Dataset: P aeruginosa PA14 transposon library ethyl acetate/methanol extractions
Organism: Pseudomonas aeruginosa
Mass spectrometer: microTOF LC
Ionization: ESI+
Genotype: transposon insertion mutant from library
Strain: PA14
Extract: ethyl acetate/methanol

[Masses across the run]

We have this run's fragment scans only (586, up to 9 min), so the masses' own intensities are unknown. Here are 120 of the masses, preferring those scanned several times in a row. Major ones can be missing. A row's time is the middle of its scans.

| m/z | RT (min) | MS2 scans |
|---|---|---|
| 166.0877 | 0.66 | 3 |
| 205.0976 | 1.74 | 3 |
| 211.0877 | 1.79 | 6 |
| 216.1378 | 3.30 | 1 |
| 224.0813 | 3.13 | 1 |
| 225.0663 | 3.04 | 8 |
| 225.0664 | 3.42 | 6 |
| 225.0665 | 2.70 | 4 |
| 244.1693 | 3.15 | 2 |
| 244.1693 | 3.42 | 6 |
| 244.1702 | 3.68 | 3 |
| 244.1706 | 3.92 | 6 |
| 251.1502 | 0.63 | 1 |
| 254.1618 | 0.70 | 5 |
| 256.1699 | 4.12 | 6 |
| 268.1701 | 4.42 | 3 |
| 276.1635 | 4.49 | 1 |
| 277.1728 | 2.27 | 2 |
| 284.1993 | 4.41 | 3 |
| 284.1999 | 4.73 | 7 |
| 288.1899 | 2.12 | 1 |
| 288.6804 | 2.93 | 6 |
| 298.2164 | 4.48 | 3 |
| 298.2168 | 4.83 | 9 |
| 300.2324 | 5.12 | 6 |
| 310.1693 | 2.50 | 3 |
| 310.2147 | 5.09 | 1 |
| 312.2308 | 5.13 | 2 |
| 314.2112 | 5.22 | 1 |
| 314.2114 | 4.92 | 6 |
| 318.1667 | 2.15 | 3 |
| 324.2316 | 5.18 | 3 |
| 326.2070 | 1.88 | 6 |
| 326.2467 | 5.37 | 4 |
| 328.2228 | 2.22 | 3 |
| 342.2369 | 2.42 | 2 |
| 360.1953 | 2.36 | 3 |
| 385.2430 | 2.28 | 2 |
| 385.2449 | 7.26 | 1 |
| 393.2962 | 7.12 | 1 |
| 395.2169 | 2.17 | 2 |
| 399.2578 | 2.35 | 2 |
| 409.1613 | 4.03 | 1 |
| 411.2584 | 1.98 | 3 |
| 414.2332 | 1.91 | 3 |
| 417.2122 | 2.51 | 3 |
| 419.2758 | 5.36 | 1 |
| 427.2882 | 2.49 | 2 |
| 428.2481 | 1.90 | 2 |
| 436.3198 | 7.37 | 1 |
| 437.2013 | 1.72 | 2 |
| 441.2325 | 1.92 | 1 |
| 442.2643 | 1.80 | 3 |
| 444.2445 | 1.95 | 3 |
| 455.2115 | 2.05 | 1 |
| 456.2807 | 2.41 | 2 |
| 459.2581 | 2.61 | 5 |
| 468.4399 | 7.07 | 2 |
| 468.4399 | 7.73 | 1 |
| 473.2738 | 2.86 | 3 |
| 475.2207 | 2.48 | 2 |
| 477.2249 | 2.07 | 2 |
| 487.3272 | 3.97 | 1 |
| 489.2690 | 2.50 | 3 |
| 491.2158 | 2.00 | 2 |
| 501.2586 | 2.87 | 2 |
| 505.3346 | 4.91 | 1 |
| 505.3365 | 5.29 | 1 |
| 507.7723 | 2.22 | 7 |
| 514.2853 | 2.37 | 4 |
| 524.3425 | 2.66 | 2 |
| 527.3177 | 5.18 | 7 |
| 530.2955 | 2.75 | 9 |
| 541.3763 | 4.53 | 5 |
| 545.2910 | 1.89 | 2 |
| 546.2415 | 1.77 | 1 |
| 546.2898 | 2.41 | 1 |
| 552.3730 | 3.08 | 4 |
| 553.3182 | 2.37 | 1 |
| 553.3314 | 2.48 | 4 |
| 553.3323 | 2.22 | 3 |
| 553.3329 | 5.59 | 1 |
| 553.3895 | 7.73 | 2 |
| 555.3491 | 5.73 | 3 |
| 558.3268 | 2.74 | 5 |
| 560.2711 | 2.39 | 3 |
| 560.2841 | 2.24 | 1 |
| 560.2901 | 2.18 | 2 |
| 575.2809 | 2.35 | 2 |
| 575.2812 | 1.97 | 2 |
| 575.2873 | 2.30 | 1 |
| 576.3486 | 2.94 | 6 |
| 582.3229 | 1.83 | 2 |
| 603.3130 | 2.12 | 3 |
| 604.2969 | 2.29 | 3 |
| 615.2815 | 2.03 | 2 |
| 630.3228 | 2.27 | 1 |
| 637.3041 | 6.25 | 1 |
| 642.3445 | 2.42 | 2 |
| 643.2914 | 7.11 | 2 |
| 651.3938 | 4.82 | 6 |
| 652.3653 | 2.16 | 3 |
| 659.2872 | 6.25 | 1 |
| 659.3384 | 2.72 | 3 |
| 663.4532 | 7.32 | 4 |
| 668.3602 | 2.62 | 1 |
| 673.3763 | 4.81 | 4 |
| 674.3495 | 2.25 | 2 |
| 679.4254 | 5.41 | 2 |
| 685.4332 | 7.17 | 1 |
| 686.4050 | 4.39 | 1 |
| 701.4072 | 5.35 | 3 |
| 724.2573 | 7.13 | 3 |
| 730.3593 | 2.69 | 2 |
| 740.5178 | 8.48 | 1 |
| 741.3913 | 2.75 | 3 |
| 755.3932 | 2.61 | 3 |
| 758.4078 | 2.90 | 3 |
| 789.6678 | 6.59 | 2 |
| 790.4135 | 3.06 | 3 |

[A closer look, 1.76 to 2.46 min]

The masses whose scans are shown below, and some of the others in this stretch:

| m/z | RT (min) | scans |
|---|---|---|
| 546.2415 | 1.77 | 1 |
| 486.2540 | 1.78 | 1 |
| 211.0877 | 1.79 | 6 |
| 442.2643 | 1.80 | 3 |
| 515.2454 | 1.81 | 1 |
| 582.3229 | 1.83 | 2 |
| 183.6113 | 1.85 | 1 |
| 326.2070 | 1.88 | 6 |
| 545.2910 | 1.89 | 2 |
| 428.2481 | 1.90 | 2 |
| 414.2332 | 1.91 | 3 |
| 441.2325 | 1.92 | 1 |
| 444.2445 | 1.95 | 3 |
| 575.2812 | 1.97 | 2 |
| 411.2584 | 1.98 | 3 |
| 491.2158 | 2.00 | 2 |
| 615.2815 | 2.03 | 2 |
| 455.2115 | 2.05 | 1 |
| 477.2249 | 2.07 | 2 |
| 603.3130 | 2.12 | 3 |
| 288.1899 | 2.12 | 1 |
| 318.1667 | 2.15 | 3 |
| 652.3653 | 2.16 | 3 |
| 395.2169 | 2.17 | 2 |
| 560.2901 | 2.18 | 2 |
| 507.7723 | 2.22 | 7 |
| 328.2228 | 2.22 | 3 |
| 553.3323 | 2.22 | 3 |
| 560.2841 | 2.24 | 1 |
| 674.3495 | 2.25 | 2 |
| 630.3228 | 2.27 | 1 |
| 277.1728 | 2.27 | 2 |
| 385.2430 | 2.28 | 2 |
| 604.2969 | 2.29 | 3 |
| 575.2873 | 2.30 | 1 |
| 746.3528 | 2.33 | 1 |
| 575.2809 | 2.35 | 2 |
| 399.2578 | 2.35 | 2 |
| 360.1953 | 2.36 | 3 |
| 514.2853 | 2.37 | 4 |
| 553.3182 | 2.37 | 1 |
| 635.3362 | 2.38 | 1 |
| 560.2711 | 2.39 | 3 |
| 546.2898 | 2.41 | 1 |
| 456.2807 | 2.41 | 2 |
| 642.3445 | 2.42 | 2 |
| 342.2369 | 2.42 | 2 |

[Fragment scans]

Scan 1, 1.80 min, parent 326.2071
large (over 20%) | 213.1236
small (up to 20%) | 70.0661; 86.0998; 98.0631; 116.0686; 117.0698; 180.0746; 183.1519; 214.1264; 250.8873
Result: Tentatively Ile-Pro-Pro, CCC(C)C(N)C(=O)N1CCCC1C(=O)N1CCCC1C(=O)O or a related isomer (C16H27N3O4, [M+H]+). Likely class: Polypeptides.
Peaks: 213.1236 C10H17N2O3+ (loss of C6H11NO); 180.0746 C8H10N3O2+ (loss of C8H18O2); 70.0661 C4H8N+
Possible structures for C16H27N3O4 [M+H]+ (probability): Ile-Pro-Pro, CCC(C)C(N)C(=O)N1CCCC1C(=O)N1CCCC1C(=O)O (0.34); Leu-Pro-Pro, CC(C)CC(N)C(=O)N1CCCC1C(=O)N1CCCC1C(=O)O (0.30); something else (0.36)

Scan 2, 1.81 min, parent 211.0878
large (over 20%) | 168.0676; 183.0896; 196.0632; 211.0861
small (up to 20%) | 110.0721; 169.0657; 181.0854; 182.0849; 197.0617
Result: [M+H]+ of C13H10N2O, probably Pyocyanin, C[n+]1c2ccccc2nc2c([O-])cccc21. Likely class: Diazanaphthalenes.
Peaks: 211.0861 precursor; 183.0896 C12H11N2+ (loss of CO); 169.0657 C12H9O+ (loss of CH2N2)
Possible structures for C13H10N2O [M+H]+ (probability): Pyocyanin, C[n+]1c2ccccc2nc2c([O-])cccc21 (0.89); something else (0.11)

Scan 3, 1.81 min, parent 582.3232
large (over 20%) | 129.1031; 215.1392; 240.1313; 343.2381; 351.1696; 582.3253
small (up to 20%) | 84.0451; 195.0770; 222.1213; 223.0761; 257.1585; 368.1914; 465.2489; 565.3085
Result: C26H44N7O8+; most likely C26H43N7O8 as [M+H]+. No structure assigned. This scan alone may not settle the call.
Peaks: 582.3253 precursor; 351.1696 C16H23N4O5+; 343.2381 C21H31N2O2+; 240.1313 C6H18N5O5+; 215.1392 C10H19N2O3+; 195.0770 C9H11N2O3+; 129.1031 C6H13N2O+; 84.0451 C4H6NO+
Possible structures for C26H43N7O8 [M+H]+ (probability): CC(C)C(NC(=O)C1CCCN1C(=O)C(CCCCN)NC(=O)C(CCC(N)=O)NC(=O)C1CCC(=O)N1)C(=O)O (in silico) (0.14); something else (0.86)

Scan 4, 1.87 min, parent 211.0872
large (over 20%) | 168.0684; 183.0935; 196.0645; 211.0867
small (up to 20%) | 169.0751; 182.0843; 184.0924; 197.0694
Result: [M+H]+ of C13H10N2O, probably Pyocyanin, C[n+]1c2ccccc2nc2c([O-])cccc21. Likely class: Diazanaphthalenes.
Peaks: 211.0867 precursor; 197.0694 C12H9N2O+ (loss of CH2); 183.0935 C12H11N2+ (loss of CO); 169.0751 C11H9N2+ (loss of C2H2O)
Possible structures for C13H10N2O [M+H]+ (probability): Pyocyanin, C[n+]1c2ccccc2nc2c([O-])cccc21 (0.89); something else (0.11)

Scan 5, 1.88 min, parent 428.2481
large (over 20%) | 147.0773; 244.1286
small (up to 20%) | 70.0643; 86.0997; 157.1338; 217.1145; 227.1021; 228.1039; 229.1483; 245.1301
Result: Ion formula probably C19H34N5O6+. This scan alone may not settle the call.
Peaks: 244.1286 C10H18N3O4+ (loss of C9H16N2O2); 227.1021 C10H15N2O4+; 157.1338 C8H17N2O+; 147.0773 C5H11N2O3+; 70.0643 C4H8N+
Possible structures for C19H33N5O6 [M+H]+ (probability): CCC(C)C(NC(=O)C(C)N)C(=O)N1CCCC1C(=O)NC(CCC(N)=O)C(=O)O (in silico) (0.08); CC(C)CC(NC(=O)C(C)N)C(=O)N1CCCC1C(=O)NC(CCC(N)=O)C(=O)O (in silico) (0.05); something else (0.87)

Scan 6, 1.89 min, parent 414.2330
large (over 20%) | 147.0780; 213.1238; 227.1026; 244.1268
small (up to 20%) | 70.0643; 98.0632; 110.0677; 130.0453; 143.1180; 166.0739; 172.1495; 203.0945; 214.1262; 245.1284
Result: Ion formula probably C18H32N5O6+. This scan alone may not settle the call.
Peaks: 227.1026 C10H15N2O4+ (loss of C8H17N3O2); 213.1238 C10H17N2O3+; 147.0780 C5H11N2O3+; 143.1180 C7H15N2O+; 70.0643 C4H8N+

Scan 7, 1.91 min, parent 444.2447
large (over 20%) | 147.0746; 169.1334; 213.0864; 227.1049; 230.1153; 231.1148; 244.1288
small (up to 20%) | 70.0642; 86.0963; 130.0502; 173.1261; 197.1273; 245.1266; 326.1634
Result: C19H34N5O7+; most likely C19H33N5O7 as [M+H]+. No structure assigned.
Peaks: 245.1266 C9H17N4O4+ (loss of C10H17NO3); 244.1288 C10H18N3O4+; 213.0864 C9H13N2O4+; 197.1273 C10H17N2O2+; 169.1334 C9H17N2O+; 130.0502 C5H8NO3+; 86.0963 C5H12N+; 70.0642 C4H8N+
Possible structures for C19H33N5O7 [M+H]+ (probability): CCC(C)C(NC(=O)C(N)CO)C(=O)N1CCCC1C(=O)NC(CCC(N)=O)C(=O)O (in silico) (0.09); CC(C)CC(NC(=O)C(N)CO)C(=O)N1CCCC1C(=O)NC(CCC(N)=O)C(=O)O (in silico) (0.06); something else (0.85)

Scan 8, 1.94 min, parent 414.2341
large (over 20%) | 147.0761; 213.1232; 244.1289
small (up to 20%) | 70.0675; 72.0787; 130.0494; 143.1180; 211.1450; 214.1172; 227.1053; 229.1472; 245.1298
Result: C18H32N5O6+; most likely C18H31N5O6 as [M+H]+. No structure assigned. This scan alone may not settle the call.
Peaks: 244.1289 C10H18N3O4+ (loss of C8H14N2O2); 227.1053 C15H15O2+; 214.1172 C9H16N3O3+; 213.1232 C10H17N2O3+; 211.1450 C11H19N2O2+; 147.0761 C5H11N2O3+; 143.1180 C7H15N2O+; 130.0494 C5H8NO3+

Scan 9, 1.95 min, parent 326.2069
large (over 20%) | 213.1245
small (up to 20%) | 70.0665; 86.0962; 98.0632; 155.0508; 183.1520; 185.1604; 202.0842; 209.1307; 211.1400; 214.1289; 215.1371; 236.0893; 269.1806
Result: C16H28N3O4+; most likely C16H27N3O4 as [M+H]+. No structure assigned.
Peaks: 215.1371 C10H19N2O3+ (loss of C6H9NO); 213.1245 C10H17N2O3+ (loss of C6H11NO); 209.1307 C11H17N2O2+ (loss of C5H11NO2); 202.0842 C7H12N3O4+ (loss of C9H16); 155.0508 C11H7O+; 86.0962 C5H12N+; 70.0665 C4H8N+
Possible structures for C16H27N3O4 [M+H]+ (probability): Ile-Pro-Pro, CCC(C)C(N)C(=O)N1CCCC1C(=O)N1CCCC1C(=O)O (0.35); Leu-Pro-Pro, CC(C)CC(N)C(=O)N1CCCC1C(=O)N1CCCC1C(=O)O (0.34); something else (0.31)

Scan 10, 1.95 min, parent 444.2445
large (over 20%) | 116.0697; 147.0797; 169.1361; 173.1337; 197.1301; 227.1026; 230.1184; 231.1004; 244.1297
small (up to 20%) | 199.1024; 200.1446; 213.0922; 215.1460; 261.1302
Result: C19H34N5O7+; most likely C19H33N5O7 as [M+H]+. No structure assigned. This scan alone may not settle the call.
Peaks: 261.1302 C12H21O6+ (loss of C7H13N5O); 244.1297 C10H18N3O4+; 231.1004 C14H15O3+; 230.1184 C14H16NO2+; 227.1026 C10H15N2O4+; 213.0922 C14H13O2+; 200.1446 C14H18N+; 199.1024 C4H15N4O5+; 173.1337 C13H17+; 147.0797 C10H11O+; 116.0697 C5H10NO2+

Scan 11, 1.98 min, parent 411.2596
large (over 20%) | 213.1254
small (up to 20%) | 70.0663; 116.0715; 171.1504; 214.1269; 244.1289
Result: [M+H]+ of C20H34N4O5; probably CC(C)C(N)C(=O)NC(C(=O)N1CCCC1C(=O)N1CCCC1C(=O)O)C(C)C or a near isomer. Likely class: Polypeptides.
Peaks: 244.1289 C10H18N3O4+ (loss of C10H17NO); 171.1504 C9H19N2O+; 116.0715 C5H10NO2+; 70.0663 C4H8N+

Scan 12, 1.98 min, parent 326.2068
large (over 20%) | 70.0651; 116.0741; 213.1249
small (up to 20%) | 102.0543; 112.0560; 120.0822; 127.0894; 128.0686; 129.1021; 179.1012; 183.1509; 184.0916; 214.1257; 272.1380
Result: Ion formula probably C16H28N3O4+.
Peaks: 183.1509 C10H19N2O+ (loss of C6H9NO3); 179.1012 C6H15N2O4+ (loss of C10H13N); 129.1021 C6H13N2O+ (loss of C10H15NO3); 120.0822 C8H10N+; 102.0543 C4H8NO2+; 70.0651 C4H8N+
Possible structures for C16H27N3O4 [M+H]+ (probability): Ile-Pro-Pro, CCC(C)C(N)C(=O)N1CCCC1C(=O)N1CCCC1C(=O)O (0.39); Leu-Pro-Pro, CC(C)CC(N)C(=O)N1CCCC1C(=O)N1CCCC1C(=O)O (0.11); something else (0.50)

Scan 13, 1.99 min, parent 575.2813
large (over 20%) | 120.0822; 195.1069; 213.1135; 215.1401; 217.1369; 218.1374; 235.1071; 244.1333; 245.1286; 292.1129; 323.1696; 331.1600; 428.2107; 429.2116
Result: Tentatively NC(=O)CCC(NC(=O)C1CCCN1C(=O)C1CCCN1C(=O)C(N)Cc1ccccc1)C(=O)NC(CO)C(=O)O or a related isomer (C27H38N6O8, [M+H]+). Likely class: Polypeptides. This scan alone may not settle the call.
Peaks: 245.1286 C14H17N2O2+; 244.1333 C15H18NO2+; 235.1071 C12H15N2O3+; 215.1401 C10H19N2O3+; 195.1069 C5H15N4O4+; 120.0822 C8H10N+

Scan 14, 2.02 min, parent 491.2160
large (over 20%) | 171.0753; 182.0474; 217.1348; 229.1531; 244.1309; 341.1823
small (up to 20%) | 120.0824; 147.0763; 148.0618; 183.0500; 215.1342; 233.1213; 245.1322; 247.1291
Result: C20H35N4O8S+; most likely C20H34N4O8S as [M+H]+. No structure assigned. Likely class: Polypeptides. This scan alone may not settle the call.
Peaks: 233.1213 C11H21O3S+; 229.1531 C11H21N2O3+; 182.0474 C5H12NO4S+; 171.0753 C7H11N2O3+; 148.0618 C5H10NO4+; 147.0763 C5H11N2O3+

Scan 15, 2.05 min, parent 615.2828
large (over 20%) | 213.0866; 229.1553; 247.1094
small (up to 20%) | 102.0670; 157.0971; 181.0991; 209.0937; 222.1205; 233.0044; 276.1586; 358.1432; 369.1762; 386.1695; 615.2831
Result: C26H43N6O9S+; most likely C26H42N6O9S as [M+H]+. No structure assigned. Likely class: Polypeptides. This scan alone may not settle the call.
Peaks: 615.2831 precursor; 229.1553 C11H21N2O3+; 222.1205 C6H16N5O4+; 157.0971 C7H13N2O2+; 102.0670 C3H8N3O+
Possible structures for C26H42N6O9S [M+H]+ (probability): CSCCC(NC(=O)C1CCCN1C(=O)C(CCC(=O)O)NC(=O)C(CCCCN)NC(=O)C1CCC(=O)N1)C(=O)O (in silico) (0.21); something else (0.79)

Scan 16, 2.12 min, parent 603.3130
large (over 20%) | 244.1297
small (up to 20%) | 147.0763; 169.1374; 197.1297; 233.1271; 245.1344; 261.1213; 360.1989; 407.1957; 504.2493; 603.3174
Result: [M+H]+ of C29H42N6O8; probably CC(C)C(N)C(=O)N1CCCC1C(=O)NC(Cc1ccc(O)cc1)C(=O)N1CCCC1C(=O)NC(CCC(N)=O)C(=O)O or a near isomer. Likely class: Polypeptides.
Peaks: 603.3174 precursor; 504.2493 C24H34N5O7+ (loss of C5H9NO); 244.1297 C10H18N3O4+; 197.1297 C10H17N2O2+; 147.0763 C5H11N2O3+

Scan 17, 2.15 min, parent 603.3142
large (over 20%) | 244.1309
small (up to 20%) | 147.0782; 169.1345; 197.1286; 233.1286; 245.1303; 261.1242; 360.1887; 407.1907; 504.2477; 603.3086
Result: [M+H]+ of C29H42N6O8; probably CC(C)C(N)C(=O)N1CCCC1C(=O)NC(Cc1ccc(O)cc1)C(=O)N1CCCC1C(=O)NC(CCC(N)=O)C(=O)O or a near isomer. Likely class: Polypeptides.
Peaks: 603.3086 precursor; 504.2477 C24H34N5O7+ (loss of C5H9NO); 233.1286 C13H17N2O2+; 197.1286 C10H17N2O2+; 169.1345 C9H17N2O+

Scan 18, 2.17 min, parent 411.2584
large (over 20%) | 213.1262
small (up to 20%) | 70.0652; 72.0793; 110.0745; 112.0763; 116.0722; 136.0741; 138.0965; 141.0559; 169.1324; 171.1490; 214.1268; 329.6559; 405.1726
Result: Tentatively CC(C)C(N)C(=O)NC(C(=O)N1CCCC1C(=O)N1CCCC1C(=O)O)C(C)C or a related isomer (C20H34N4O5, [M+H]+).
Peaks: 213.1262 C15H17O+; 171.1490 C9H19N2O+; 169.1324 C9H17N2O+; 141.0559 C7H9O3+; 116.0722 C5H10NO2+; 112.0763 C6H10NO+; 72.0793 C4H10N+; 70.0652 C4H8N+

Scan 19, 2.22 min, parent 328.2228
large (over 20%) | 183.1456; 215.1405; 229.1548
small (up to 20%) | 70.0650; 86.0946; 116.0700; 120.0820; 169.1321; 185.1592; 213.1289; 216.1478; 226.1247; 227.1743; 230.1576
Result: Tentatively Ile-Pro-Val, CCC(C)C(N)C(=O)N1CCCC1C(=O)NC(C(=O)O)C(C)C or a related isomer (C16H29N3O4, [M+H]+). Likely class: Carboxylic acids and derivatives.
Peaks: 229.1548 C11H21N2O3+ (loss of C5H9NO); 227.1743 C12H23N2O2+ (loss of C4H7NO2); 216.1478 C13H18N3+; 213.1289 C15H17O+; 169.1321 C9H17N2O+ (loss of C7H13NO3); 120.0820 C8H10N+; 116.0700 C5H10NO2+; 86.0946 C5H12N+; 70.0650 C4H8N+

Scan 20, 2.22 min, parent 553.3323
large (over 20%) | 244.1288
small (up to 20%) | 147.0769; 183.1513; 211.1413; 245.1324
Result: Tentatively CC(C)CC(N)C(=O)N1CCCC1C(=O)NC(C(=O)N1CCCC1C(=O)NC(CCC(N)=O)C(=O)O)C(C)C or a related isomer (C26H44N6O7, [M+H]+).
Peaks: 244.1288 C10H18N3O4+; 211.1413 C6H19N4O4+; 183.1513 C10H19N2O+; 147.0769 C5H11N2O3+

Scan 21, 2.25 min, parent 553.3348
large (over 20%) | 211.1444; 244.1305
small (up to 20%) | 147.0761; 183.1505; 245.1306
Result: Tentatively CC(C)CC(N)C(=O)N1CCCC1C(=O)NC(C(=O)N1CCCC1C(=O)NC(CCC(N)=O)C(=O)O)C(C)C or a related isomer (C26H44N6O7, [M+H]+).
Peaks: 211.1444 C11H19N2O2+; 183.1505 C10H19N2O+; 147.0761 C5H11N2O3+

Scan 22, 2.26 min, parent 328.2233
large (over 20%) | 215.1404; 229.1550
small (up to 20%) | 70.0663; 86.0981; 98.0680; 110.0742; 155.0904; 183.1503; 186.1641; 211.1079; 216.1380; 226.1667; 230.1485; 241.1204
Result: C16H30N3O4+; most likely C16H29N3O4 as [M+H]+. No structure assigned.
Peaks: 241.1204 C11H17N2O4+ (loss of C5H13N); 230.1485 C10H20N3O3+ (loss of C6H10O); 229.1550 C11H21N2O3+ (loss of C5H9NO); 216.1380 C14H18NO+; 211.1079 C10H15N2O3+ (loss of C6H15NO); 183.1503 C10H19N2O+ (loss of C6H11NO3); 86.0981 C5H12N+; 70.0663 C4H8N+
Possible structures for C16H29N3O4 [M+H]+ (probability): Ile-Pro-Val, CCC(C)C(N)C(=O)N1CCCC1C(=O)NC(C(=O)O)C(C)C (0.19); CCC(C)C(NC(=O)C1CCCN1C(=O)C(N)C(C)C)C(=O)O (0.18); Diprotin B, CC(C)CC(NC(=O)C1CCCN1C(=O)C(N)C(C)C)C(=O)O (0.12); something else (0.51)

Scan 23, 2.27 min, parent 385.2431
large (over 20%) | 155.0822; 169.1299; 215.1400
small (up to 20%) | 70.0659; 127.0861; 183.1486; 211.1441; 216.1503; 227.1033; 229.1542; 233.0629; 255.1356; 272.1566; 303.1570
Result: C18H33N4O5+; most likely C18H32N4O5 as [M+H]+. No structure assigned. Likely class: Polypeptides. This scan alone may not settle the call.
Peaks: 229.1542 C11H21N2O3+ (loss of C7H12N2O2); 227.1033 C10H15N2O4+ (loss of C8H18N2O); 215.1400 C10H19N2O3+ (loss of C8H14N2O2); 211.1441 C11H19N2O2+ (loss of C7H14N2O3); 183.1486 C10H19N2O+; 155.0822 C7H11N2O2+; 127.0861 C6H11N2O+; 70.0659 C4H8N+
Possible structures for C18H32N4O5 [M+H]+ (probability): CC(C)CC(N)C(=O)NCC(=O)N1CCCC1C(=O)NC(C(=O)O)C(C)C (in silico) (0.08); CCC(C)C(N)C(=O)NCC(=O)N1CCCC1C(=O)NC(C(=O)O)C(C)C (in silico) (0.06); something else (0.86)

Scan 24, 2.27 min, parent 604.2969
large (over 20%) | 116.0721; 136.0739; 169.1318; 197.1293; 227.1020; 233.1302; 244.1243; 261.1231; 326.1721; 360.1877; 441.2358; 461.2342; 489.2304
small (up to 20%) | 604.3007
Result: [M+H]+ of C29H41N5O9; probably beta-casochemotide-1, CC(C)C(NC(=O)C1CCCN1C(=O)C(N)Cc1ccc(O)cc1)C(=O)NC(CCC(=O)O)C(=O)N1CCCC1C(=O)O or a near isomer. Likely class: Polypeptides.
Peaks: 604.3007 precursor; 489.2304 C24H33N4O7+ (loss of C5H9NO2); 461.2342 C23H33N4O6+ (loss of C6H9NO3); 261.1231 C14H17N2O3+; 244.1243 C5H18N5O6+; 227.1020 C10H15N2O4+; 197.1293 C10H17N2O2+; 116.0721 C5H10NO2+

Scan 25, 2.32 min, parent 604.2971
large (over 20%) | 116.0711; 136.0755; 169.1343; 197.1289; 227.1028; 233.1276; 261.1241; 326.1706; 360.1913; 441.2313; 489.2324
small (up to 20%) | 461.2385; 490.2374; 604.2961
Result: [M+H]+ of C29H41N5O9; probably beta-casochemotide-1, CC(C)C(NC(=O)C1CCCN1C(=O)C(N)Cc1ccc(O)cc1)C(=O)NC(CCC(=O)O)C(=O)N1CCCC1C(=O)O or a near isomer. Likely class: Polypeptides.
Peaks: 604.2961 precursor; 489.2324 C24H33N4O7+ (loss of C5H9NO2); 261.1241 C14H17N2O3+; 233.1276 C13H17N2O2+; 227.1028 C10H15N2O4+; 197.1289 C10H17N2O2+; 169.1343 C9H17N2O+; 136.0755 C8H10NO+; 116.0711 C5H10NO2+

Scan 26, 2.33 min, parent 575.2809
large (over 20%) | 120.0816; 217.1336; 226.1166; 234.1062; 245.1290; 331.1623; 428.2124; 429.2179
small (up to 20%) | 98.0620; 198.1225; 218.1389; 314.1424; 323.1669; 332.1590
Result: [M+H]+ of C27H38N6O8; probably NC(=O)CCC(NC(=O)C1CCCN1C(=O)C1CCCN1C(=O)C(N)Cc1ccccc1)C(=O)NC(CO)C(=O)O or a near isomer.
Peaks: 245.1290 C14H17N2O2+; 234.1062 C8H16N3O5+; 217.1336 C13H17N2O+; 198.1225 C9H16N3O2+; 120.0816 C8H10N+

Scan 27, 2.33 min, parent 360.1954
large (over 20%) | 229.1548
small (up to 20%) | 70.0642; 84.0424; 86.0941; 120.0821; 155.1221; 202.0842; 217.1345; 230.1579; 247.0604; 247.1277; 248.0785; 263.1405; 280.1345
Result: Ion formula probably C16H30N3O4S+.
Peaks: 247.1277 C14H19N2S+; 229.1548 C11H21N2O3+ (loss of C5H9NOS); 202.0842 C7H12N3O4+ (loss of C9H18S); 120.0821 C8H10N+; 70.0642 C4H8N+
Possible structures for C16H29N3O4S [M+H]+ (probability): Met-Pro-Ile, CCC(C)C(NC(=O)C1CCCN1C(=O)C(N)CCSC)C(=O)O (0.32); Met-Ile-Pro, CCC(C)C(NC(=O)C(N)CCSC)C(=O)N1CCCC1C(=O)O (0.06); Met-Pro-Leu, CSCCC(N)C(=O)N1CCCC1C(=O)NC(CC(C)C)C(=O)O (0.05); something else (0.57)

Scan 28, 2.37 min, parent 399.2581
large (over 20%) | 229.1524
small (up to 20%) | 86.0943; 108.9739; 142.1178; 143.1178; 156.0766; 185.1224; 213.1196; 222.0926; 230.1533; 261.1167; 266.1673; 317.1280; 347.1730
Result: Ion formula probably C19H35N4O5+.
Peaks: 266.1673 C17H20N3+; 261.1167 C9H17N4O5+ (loss of C10H18); 229.1524 C11H21N2O3+ (loss of C8H14N2O2); 213.1196 C5H17N4O5+ (loss of C14H18); 156.0766 C6H10N3O2+; 143.1178 C7H15N2O+
Possible structures for C19H34N4O5 [M+H]+ (probability): CCC(C)C(NC(=O)C1CCCN1C(=O)C(NC(=O)C(C)N)C(C)C)C(=O)O (0.19); CCC(C)C(NC(=O)C1CCCN1C(=O)C(NC(=O)CN)C(C)CC)C(=O)O (in silico) (0.03); something else (0.78)

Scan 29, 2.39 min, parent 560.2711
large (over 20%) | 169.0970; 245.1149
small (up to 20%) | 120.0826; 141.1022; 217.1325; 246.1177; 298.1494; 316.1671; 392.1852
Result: [M+H]+ of C27H37N5O8; probably CC(N)C(=O)N1CCCC1C(=O)NC(Cc1ccccc1)C(=O)N1CCCC1C(=O)NC(CCC(=O)O)C(=O)O or a near isomer. Likely class: Polypeptides.
Peaks: 217.1325 C13H17N2O+; 169.0970 C8H13N2O2+; 141.1022 C7H13N2O+; 120.0826 C8H10N+

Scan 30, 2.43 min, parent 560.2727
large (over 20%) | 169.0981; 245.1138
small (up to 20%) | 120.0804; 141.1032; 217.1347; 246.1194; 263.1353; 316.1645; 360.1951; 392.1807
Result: [M+H]+ of C27H37N5O8; probably CC(N)C(=O)N1CCCC1C(=O)NC(Cc1ccccc1)C(=O)N1CCCC1C(=O)NC(CCC(=O)O)C(=O)O or a near isomer.
Peaks: 263.1353 C9H19N4O5+; 245.1138 C10H17N2O5+; 217.1347 C13H17N2O+; 169.0981 C8H13N2O2+; 141.1032 C7H13N2O+; 120.0804 C8H10N+

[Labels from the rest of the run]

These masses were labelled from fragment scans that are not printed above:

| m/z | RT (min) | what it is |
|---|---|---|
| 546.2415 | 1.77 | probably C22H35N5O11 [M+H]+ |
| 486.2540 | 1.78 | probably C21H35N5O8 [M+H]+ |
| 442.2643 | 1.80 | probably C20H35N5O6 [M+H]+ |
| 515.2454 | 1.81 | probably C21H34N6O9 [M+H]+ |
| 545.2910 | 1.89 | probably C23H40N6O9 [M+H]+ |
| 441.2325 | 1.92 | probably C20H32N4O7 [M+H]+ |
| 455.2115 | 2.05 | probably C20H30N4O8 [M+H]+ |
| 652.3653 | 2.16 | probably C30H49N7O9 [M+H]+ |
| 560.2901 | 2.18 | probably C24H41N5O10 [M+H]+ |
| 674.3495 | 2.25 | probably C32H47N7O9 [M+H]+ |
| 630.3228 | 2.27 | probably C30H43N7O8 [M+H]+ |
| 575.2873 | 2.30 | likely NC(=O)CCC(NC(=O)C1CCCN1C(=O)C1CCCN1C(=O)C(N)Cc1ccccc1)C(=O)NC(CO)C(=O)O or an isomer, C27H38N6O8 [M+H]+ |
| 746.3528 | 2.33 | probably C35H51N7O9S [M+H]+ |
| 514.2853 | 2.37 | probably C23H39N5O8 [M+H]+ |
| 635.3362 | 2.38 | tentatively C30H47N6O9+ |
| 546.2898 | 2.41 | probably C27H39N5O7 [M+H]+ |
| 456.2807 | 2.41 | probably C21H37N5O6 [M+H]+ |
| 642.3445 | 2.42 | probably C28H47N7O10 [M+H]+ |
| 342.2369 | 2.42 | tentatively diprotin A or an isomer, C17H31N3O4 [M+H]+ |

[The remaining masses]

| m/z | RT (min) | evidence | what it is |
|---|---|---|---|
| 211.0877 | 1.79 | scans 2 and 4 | likely Pyocyanin, C13H10N2O [M+H]+ |
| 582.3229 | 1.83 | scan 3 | probably C26H43N7O8 [M+H]+ |
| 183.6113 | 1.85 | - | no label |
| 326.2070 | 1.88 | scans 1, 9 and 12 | tentatively Ile-Pro-Pro or an isomer, C16H27N3O4 [M+H]+ |
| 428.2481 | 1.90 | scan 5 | tentatively C19H34N5O6+ |
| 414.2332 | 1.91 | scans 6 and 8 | probably C18H31N5O6 [M+H]+ |
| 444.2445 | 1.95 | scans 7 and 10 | probably C19H33N5O7 [M+H]+ |
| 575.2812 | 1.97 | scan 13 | tentatively NC(=O)CCC(NC(=O)C1CCCN1C(=O)C1CCCN1C(=O)C(N)Cc1ccccc1)C(=O)NC(CO)C(=O)O or an isomer, C27H38N6O8 [M+H]+ |
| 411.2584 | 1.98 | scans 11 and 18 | likely CC(C)C(N)C(=O)NC(C(=O)N1CCCC1C(=O)N1CCCC1C(=O)O)C(C)C or an isomer, C20H34N4O5 [M+H]+ |
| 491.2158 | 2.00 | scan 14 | probably C20H34N4O8S [M+H]+ |
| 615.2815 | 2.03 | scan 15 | probably C26H42N6O9S [M+H]+ |
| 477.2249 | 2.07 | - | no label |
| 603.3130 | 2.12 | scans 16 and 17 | likely CC(C)C(N)C(=O)N1CCCC1C(=O)NC(Cc1ccc(O)cc1)C(=O)N1CCCC1C(=O)NC(CCC(N)=O)C(=O)O or an isomer, C29H42N6O8 [M+H]+ |
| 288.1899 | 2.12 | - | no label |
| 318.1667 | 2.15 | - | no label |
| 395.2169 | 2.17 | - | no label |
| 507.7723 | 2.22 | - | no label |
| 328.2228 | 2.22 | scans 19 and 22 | tentatively Ile-Pro-Val or an isomer, C16H29N3O4 [M+H]+ |
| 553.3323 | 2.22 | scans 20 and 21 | tentatively CC(C)CC(N)C(=O)N1CCCC1C(=O)NC(C(=O)N1CCCC1C(=O)NC(CCC(N)=O)C(=O)O)C(C)C or an isomer, C26H44N6O7 [M+H]+ |
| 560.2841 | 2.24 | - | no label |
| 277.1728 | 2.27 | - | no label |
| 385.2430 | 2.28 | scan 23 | probably C18H32N4O5 [M+H]+ |
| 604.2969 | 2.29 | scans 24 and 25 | likely beta-casochemotide-1 or an isomer, C29H41N5O9 [M+H]+ |
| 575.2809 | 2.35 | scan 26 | likely NC(=O)CCC(NC(=O)C1CCCN1C(=O)C1CCCN1C(=O)C(N)Cc1ccccc1)C(=O)NC(CO)C(=O)O or an isomer, C27H38N6O8 [M+H]+ |
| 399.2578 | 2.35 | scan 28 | tentatively C19H35N4O5+ |
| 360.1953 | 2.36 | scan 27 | tentatively C16H30N3O4S+ |
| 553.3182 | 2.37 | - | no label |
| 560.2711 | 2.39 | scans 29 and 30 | likely CC(N)C(=O)N1CCCC1C(=O)NC(Cc1ccccc1)C(=O)N1CCCC1C(=O)NC(CCC(=O)O)C(=O)O or an isomer, C27H37N5O8 [M+H]+ |